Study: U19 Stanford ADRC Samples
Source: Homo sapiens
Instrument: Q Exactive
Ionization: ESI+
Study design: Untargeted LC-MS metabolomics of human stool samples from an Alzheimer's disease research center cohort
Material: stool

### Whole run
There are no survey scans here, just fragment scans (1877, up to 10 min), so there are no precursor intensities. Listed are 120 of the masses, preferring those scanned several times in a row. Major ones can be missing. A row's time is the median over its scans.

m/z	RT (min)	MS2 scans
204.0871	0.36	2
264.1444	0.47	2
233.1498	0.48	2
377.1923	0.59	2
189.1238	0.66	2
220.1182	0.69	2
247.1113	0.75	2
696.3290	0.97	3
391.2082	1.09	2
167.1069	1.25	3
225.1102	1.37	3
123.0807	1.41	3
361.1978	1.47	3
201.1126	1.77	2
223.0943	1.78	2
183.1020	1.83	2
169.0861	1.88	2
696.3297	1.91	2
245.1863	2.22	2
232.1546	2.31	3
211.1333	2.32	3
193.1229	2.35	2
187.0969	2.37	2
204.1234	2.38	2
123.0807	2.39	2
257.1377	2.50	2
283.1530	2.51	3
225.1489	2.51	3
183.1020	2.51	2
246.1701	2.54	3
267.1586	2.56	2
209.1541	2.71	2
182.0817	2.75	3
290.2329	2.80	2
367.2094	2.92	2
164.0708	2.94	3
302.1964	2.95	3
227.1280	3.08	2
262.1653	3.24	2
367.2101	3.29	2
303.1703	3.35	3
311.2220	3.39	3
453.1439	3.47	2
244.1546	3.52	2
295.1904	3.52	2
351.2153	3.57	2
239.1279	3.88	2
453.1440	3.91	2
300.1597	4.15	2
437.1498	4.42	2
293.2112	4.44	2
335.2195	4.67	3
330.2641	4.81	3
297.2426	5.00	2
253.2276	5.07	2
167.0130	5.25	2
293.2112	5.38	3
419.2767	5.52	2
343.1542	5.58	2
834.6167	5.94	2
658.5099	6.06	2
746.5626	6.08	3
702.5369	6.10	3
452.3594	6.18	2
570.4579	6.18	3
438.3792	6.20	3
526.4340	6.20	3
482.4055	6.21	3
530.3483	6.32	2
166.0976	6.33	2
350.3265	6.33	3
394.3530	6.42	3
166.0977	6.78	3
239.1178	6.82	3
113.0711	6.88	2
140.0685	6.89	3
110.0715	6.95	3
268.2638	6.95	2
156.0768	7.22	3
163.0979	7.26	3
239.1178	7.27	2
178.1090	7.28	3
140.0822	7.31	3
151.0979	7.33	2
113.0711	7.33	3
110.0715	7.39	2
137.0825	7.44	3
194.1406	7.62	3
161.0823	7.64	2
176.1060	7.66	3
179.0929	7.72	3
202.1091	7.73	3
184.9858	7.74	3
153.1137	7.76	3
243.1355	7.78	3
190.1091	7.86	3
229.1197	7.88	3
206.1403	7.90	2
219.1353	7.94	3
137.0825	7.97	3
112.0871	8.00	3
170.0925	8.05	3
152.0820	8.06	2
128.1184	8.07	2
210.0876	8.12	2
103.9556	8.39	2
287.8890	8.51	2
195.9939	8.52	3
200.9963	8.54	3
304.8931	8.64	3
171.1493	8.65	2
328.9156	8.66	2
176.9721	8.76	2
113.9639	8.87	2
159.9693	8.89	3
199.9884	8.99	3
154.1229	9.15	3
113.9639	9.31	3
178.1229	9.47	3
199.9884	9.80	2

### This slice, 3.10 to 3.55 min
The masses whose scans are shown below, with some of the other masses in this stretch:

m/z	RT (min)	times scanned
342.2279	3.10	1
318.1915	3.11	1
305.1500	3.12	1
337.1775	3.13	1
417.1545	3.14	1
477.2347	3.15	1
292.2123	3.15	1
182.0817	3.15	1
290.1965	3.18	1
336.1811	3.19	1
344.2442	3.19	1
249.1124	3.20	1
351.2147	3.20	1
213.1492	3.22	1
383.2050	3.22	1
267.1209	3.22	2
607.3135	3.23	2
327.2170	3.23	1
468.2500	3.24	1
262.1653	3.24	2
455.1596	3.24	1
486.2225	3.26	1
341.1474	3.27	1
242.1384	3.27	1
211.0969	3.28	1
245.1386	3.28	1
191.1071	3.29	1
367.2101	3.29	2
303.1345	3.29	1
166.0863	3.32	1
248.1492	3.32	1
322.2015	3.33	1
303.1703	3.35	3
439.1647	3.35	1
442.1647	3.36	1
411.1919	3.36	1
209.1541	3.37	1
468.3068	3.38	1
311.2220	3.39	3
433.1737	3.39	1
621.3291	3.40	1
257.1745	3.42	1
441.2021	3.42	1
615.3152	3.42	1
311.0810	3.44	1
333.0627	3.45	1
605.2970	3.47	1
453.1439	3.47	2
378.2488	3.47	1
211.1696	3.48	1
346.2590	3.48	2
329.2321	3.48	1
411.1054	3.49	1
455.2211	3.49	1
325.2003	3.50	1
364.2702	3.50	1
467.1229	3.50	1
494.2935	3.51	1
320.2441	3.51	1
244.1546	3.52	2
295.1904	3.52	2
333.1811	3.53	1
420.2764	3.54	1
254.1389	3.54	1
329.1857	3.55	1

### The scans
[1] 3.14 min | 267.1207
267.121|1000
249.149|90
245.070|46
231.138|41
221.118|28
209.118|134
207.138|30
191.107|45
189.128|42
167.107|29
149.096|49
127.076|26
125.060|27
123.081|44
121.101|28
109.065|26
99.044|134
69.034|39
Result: Likely formula C12H20O5 ([M+Na]+, ion C12H20NaO5+).

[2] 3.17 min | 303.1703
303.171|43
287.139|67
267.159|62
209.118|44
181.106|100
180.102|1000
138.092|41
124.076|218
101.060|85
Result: Tentative composition C17H23N2O3+.

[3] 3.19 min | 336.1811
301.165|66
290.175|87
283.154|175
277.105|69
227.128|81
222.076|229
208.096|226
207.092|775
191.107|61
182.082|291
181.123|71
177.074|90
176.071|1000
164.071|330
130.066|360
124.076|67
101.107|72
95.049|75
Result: Tentative composition C18H26NO5+.
Candidates for C18H25NO5 [M+H]+, with the chance of each: 18% Senecionine, CC=C1CC(C)C(C)(O)C(=O)OCC2=CCN3CCC(OC1=O)C23; 82% none of these

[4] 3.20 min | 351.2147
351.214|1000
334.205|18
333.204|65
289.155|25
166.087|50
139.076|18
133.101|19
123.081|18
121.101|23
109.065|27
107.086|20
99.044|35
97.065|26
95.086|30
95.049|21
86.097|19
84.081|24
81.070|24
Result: Mass differences fit H2O to 333.204. By mass alone: 109.065 C7H9O+, 99.044 C5H7O2+, 97.065 C6H9O+, 95.086 C7H11+, 84.081 C5H10N+. Commonly read as 84.081 (lysine or pipecolate immonium), though other structures fit. No formula scored well. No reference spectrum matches.

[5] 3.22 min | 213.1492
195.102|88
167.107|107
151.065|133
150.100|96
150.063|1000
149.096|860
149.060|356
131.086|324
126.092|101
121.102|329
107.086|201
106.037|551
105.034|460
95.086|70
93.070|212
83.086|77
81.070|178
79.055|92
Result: Mass differences fit C2H6O to 167.107. Tentative composition C12H21O3+. The call may need more than this one scan.

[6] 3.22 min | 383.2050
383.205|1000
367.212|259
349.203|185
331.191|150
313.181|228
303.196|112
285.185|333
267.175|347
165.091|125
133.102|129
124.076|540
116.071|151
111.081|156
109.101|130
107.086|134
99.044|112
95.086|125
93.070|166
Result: By mass alone: 124.076 C7H10NO+, 116.071 C5H10NO2+, 111.081 C7H11O+, 107.086 C8H11+, 93.070 C7H9+. No formula scored well. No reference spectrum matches.

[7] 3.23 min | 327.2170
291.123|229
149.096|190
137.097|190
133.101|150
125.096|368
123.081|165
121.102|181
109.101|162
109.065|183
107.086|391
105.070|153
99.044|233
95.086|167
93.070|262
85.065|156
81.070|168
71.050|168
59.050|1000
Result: Likely formula C18H30O5 ([M+H]+, ion C18H31O5+).

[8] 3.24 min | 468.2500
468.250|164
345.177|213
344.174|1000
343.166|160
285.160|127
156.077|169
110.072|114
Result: Tentative composition C26H34N3O5+. This scan alone may not settle the call.

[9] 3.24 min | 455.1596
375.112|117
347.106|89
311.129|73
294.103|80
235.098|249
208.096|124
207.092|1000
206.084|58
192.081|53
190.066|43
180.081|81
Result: Likely formula C22H23ClN6O3 ([M+H]+, ion C22H24ClN6O3+).
Candidates for C22H23ClN6O3 [M+H]+, with the chance of each: 17% CC(O)CC(O)c1nc(Cl)c(CO)n1Cc1ccc(-c2ccccc2-c2nn[nH]n2)cc1 (in silico); 83% none of these

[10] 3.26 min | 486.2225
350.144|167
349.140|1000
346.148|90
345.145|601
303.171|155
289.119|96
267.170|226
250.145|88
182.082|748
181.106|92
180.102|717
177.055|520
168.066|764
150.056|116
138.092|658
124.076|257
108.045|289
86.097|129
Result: By mass alone: 168.066 C8H10NO3+, 138.092 C8H12NO+, 124.076 C7H10NO+, 108.045 C6H6NO+, 86.097 C5H12N+. No formula scored well. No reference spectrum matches.

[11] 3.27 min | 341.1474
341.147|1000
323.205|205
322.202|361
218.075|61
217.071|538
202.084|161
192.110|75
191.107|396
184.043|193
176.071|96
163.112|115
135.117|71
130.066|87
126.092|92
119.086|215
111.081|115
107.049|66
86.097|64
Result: Tentative composition C17H22N2NaO4+. This scan alone may not settle the call.

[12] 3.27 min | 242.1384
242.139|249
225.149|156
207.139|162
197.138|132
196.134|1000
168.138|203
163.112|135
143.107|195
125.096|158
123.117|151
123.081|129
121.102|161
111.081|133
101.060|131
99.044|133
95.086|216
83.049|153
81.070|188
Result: Mass differences fit CH2O2 to 196.134, C2H2O3 to 168.138. Likely formula C12H19NO4 ([M+H]+, ion C12H20NO4+).
Candidates for C12H19NO4 [M+H]+, with the chance of each: 7% CCC(C)(C)C(=O)C(=O)N1CCCC1C(=O)O; 4% CCCCCCC(=O)N1C(=O)CCC1C(=O)O (in silico); 89% none of these

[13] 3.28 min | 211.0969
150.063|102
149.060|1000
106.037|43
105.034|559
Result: [M+H]+ of C11H14O4; a weak lead is 2-(2-Hydroxyethoxy)ethyl benzoate, O=C(OCCOCCO)c1ccccc1 or something close to it.
Candidates for C11H14O4 [M+H]+, with the chance of each: 44% 2-(2-Hydroxyethoxy)ethyl benzoate, O=C(OCCOCCO)c1ccccc1; 56% none of these

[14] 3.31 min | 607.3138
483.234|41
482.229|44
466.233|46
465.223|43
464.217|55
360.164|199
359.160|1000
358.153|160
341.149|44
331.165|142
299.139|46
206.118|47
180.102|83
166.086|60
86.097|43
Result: Likely formula C33H42N4O7 ([M+H]+, ion C33H43N4O7+).

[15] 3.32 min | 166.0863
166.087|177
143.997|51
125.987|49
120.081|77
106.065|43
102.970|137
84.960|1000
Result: The ion is C9H12NO2+. Much of the strong signal is not assigned to this ion.

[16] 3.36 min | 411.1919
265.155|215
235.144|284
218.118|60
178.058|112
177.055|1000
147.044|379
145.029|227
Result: Likely COc1cc(C=CC(=O)NCCCCNC(=O)C=Cc2ccc(O)cc2)ccc1O (C23H26N2O5, [M+H]+).
Candidates for C23H26N2O5 [M+H]+, with the chance of each: 72% COc1cc(C=CC(=O)NCCCCNC(=O)C=Cc2ccc(O)cc2)ccc1O; 4% Coumaroyl feruloylputrescine, COc1cc(C=CC(=O)N(CCCCN)C(=O)C=Cc2ccc(O)cc2)ccc1O; 24% none of these

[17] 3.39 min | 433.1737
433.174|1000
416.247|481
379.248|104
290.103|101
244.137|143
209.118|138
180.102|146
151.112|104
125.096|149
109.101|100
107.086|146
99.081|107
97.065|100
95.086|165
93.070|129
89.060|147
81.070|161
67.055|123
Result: Elutes with scan 16, and the two masses fit one molecule, C23H26N2O5, as [M+H]+ there and [M+Na]+ here. That would make the ion C23H26N2NaO5+.

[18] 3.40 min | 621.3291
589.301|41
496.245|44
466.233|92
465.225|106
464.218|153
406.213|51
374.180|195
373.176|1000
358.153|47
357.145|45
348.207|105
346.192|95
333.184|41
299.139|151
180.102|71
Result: Tentative composition C34H45N4O7+.

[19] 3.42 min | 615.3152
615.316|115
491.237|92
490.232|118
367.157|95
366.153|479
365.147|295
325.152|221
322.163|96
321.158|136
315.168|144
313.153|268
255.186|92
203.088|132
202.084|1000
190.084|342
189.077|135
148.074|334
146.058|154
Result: [M+Na]+ of C33H44N4O6; best candidate, uncertain: Urobilinogen, CCC1=C(C)C(Cc2[nH]c(Cc3[nH]c(CC4NC(=O)C(C)=C4CC)c(C)c3CCC(=O)O)c(CCC(=O)O)c2C)NC1=O.
Candidates for C33H44N4O6 [M+Na]+, with the chance of each: 63% Urobilinogen, CCC1=C(C)C(Cc2[nH]c(Cc3[nH]c(CC4NC(=O)C(C)=C4CC)c(C)c3CCC(=O)O)c(CCC(=O)O)c2C)NC1=O; 4% CCC1=C(C)C(Cc2[nH]c(Cc3[nH]c(CC4NC(=O)C(CC)=C4C)c(C)c3CCC(=O)O)c(CCC(=O)O)c2C)NC1=O; 33% none of these

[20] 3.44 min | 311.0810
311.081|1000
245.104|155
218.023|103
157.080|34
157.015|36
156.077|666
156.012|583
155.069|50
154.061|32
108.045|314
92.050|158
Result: Level 2: Sulfadimethoxine | C12H14N4O4S | [M+H]+ | COc1cc(NS(=O)(=O)c2ccc(N)cc2)nc(OC)n1 The spectrum does not separate it from Sulfadoxine (COc1ncnc(NS(=O)(=O)c2ccc(N)cc2)c1OC).

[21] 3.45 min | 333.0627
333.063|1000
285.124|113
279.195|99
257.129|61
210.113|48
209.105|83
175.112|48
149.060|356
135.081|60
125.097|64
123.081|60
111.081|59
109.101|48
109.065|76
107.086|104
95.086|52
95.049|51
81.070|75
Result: Comes out with scan 20, and together they fit one molecule, C12H14N4O4S, as [M+H]+ there and [M+Na]+ here. [M+Na]+ of C12H14N4O4S; best candidate, uncertain: Sulfadimethoxine, COc1cc(NS(=O)(=O)c2ccc(N)cc2)nc(OC)n1. Another ion of the same compound would help confirm this.

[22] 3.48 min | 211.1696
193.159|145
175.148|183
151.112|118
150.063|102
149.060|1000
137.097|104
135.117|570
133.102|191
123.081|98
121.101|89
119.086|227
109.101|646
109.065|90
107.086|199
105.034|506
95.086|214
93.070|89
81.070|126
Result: Mass differences fit H2O to 193.159, 2 H2O to 175.148. Likely formula C13H22O2 ([M+H]+, ion C13H23O2+).

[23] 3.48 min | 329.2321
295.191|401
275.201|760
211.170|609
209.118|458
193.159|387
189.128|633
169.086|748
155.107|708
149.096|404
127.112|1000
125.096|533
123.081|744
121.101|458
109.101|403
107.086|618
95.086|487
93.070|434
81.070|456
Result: Mass differences fit 3 H2O to 275.201. Likely formula C18H32O5 ([M+H]+, ion C18H33O5+).

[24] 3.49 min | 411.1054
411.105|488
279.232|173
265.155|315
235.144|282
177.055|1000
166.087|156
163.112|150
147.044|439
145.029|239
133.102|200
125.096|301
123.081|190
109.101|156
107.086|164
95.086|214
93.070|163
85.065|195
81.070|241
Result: Tentative composition C20H20NaO8+.

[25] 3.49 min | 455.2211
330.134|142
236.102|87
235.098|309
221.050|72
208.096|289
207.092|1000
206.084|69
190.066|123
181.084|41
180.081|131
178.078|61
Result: Tentative composition C22H35N2O6S+. Another ion of the same compound would help confirm this.

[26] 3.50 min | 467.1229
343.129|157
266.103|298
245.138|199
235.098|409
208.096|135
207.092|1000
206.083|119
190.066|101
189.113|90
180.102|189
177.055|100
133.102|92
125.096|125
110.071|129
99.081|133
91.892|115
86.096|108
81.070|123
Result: Likely formula C22H19ClN6O4 ([M+H]+, ion C22H20ClN6O4+).
Candidates for C22H19ClN6O4 [M+H]+, with the chance of each: 14% O=Cc1c(Cl)nc(C(O)CCC(=O)O)n1Cc1ccc(-c2ccccc2-c2nn[nH]n2)cc1 (in silico); 86% none of these

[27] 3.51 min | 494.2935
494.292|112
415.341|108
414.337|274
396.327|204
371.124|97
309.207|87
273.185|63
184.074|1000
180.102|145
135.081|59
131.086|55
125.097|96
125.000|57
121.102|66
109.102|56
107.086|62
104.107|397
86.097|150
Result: Mass differences fit SO3 to 414.337. By mass alone: 125.097 C8H13O+, 121.102 C9H13+, 107.086 C8H11+, 104.107 C5H14NO+, 86.097 C5H12N+. Commonly read as 104.107 (choline), though other structures fit. Candidate ion formulas, none certain: C27H44NO5S+, score 0.83. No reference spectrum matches.

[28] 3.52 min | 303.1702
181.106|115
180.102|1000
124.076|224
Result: Tentative composition C17H23N2O3+.

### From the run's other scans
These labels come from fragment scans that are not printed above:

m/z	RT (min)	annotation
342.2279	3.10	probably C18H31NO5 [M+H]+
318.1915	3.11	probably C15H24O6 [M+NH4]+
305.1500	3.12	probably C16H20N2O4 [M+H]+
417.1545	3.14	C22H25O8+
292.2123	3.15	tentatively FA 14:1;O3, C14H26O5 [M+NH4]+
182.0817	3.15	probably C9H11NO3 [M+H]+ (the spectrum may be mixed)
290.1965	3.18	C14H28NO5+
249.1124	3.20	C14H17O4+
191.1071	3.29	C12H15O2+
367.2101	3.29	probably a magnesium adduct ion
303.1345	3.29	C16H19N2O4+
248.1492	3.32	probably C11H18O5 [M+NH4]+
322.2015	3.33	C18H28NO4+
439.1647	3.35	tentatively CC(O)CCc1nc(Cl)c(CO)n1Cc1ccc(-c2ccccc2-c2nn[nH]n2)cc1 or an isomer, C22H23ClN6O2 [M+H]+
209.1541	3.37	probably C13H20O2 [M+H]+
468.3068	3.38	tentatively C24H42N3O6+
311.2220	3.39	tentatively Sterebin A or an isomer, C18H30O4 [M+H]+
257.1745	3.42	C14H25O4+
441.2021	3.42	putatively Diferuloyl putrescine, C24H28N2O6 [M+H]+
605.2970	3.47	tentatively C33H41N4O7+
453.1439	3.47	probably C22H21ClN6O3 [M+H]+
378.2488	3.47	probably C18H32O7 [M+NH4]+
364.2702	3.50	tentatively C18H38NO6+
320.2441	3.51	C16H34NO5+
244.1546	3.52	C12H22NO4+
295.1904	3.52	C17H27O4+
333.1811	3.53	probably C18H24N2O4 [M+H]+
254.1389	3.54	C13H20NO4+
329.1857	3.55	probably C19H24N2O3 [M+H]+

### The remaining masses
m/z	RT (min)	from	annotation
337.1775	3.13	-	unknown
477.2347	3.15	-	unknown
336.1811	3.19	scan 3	tentatively C18H26NO5+
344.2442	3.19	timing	probably [M+NH4]+ of the molecule that gives 327.2170 (C18H30O5)
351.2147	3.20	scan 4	unknown
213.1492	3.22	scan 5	tentatively C12H21O3+
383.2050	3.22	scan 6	unknown
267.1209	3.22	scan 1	probably C12H20O5 [M+Na]+
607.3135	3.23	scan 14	probably C33H42N4O7 [M+H]+
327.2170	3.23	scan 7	probably C18H30O5 [M+H]+
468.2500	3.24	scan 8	tentatively C26H34N3O5+
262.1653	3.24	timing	probably [M+NH4]+ of the molecule that gives 267.1209 (C12H20O5)
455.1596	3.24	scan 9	probably C22H23ClN6O3 [M+H]+
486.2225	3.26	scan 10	unknown
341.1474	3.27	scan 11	tentatively C17H22N2NaO4+
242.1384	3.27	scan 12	probably C12H19NO4 [M+H]+
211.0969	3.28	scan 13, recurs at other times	tentatively 2-(2-Hydroxyethoxy)ethyl benzoate or an isomer, C11H14O4 [M+H]+, usually a lab contaminant (perhaps background, or a peak's tail)
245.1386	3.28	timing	probably [M+H]+ of the molecule that gives 267.1209 (C12H20O5)
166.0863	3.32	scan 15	probably C9H12NO2+ (the spectrum may be mixed)
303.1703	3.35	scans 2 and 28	tentatively C17H23N2O3+
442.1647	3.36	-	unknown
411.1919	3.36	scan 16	likely COc1cc(C=CC(=O)NCCCCNC(=O)C=Cc2ccc(O)cc2)ccc1O, C23H26N2O5 [M+H]+
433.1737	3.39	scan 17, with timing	probably [M+Na]+ of the molecule that gives 411.1919 (C23H26N2O5)
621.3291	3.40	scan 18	tentatively C34H45N4O7+
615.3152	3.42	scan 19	tentatively Urobilinogen, C33H44N4O6 [M+Na]+
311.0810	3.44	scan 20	putatively Sulfadimethoxine or an isomer, C12H14N4O4S [M+H]+, often an added standard
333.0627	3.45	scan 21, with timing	probably [M+Na]+ of the molecule that gives 311.0810 (putatively Sulfadimethoxine or an isomer), often an added standard
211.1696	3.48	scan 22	probably C13H22O2 [M+H]+
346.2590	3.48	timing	probably [M+NH4]+ of the molecule that gives 329.2321 (C18H32O5)
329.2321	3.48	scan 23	probably C18H32O5 [M+H]+
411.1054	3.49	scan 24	tentatively C20H20NaO8+
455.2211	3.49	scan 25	tentatively C22H35N2O6S+
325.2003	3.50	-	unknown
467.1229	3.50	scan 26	probably C22H19ClN6O4 [M+H]+
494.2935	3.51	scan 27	unknown
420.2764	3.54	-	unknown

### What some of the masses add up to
- At 3.22 min, 3 masses probably come from one molecule, C12H20O5: 267.1209 [M+Na]+, 245.1386 [M+H]+ and 262.1653 [M+NH4]+.
- At 3.23 min, 2 masses probably come from one molecule, C18H30O5: 327.2170 [M+H]+ and 344.2442 [M+NH4]+.
- At 3.36 min, 2 masses probably come from one molecule, likely COc1cc(C=CC(=O)NCCCCNC(=O)C=Cc2ccc(O)cc2)ccc1O (C23H26N2O5): 411.1919 [M+H]+ and 433.1737 [M+Na]+.
- At 3.44 min, 2 masses probably come from one molecule, putatively Sulfadimethoxine or an isomer (C12H14N4O4S), often an added standard: 311.0810 [M+H]+ and 333.0627 [M+Na]+.
- At 3.48 min, 2 masses probably come from one molecule, C18H32O5: 329.2321 [M+H]+ and 346.2590 [M+NH4]+.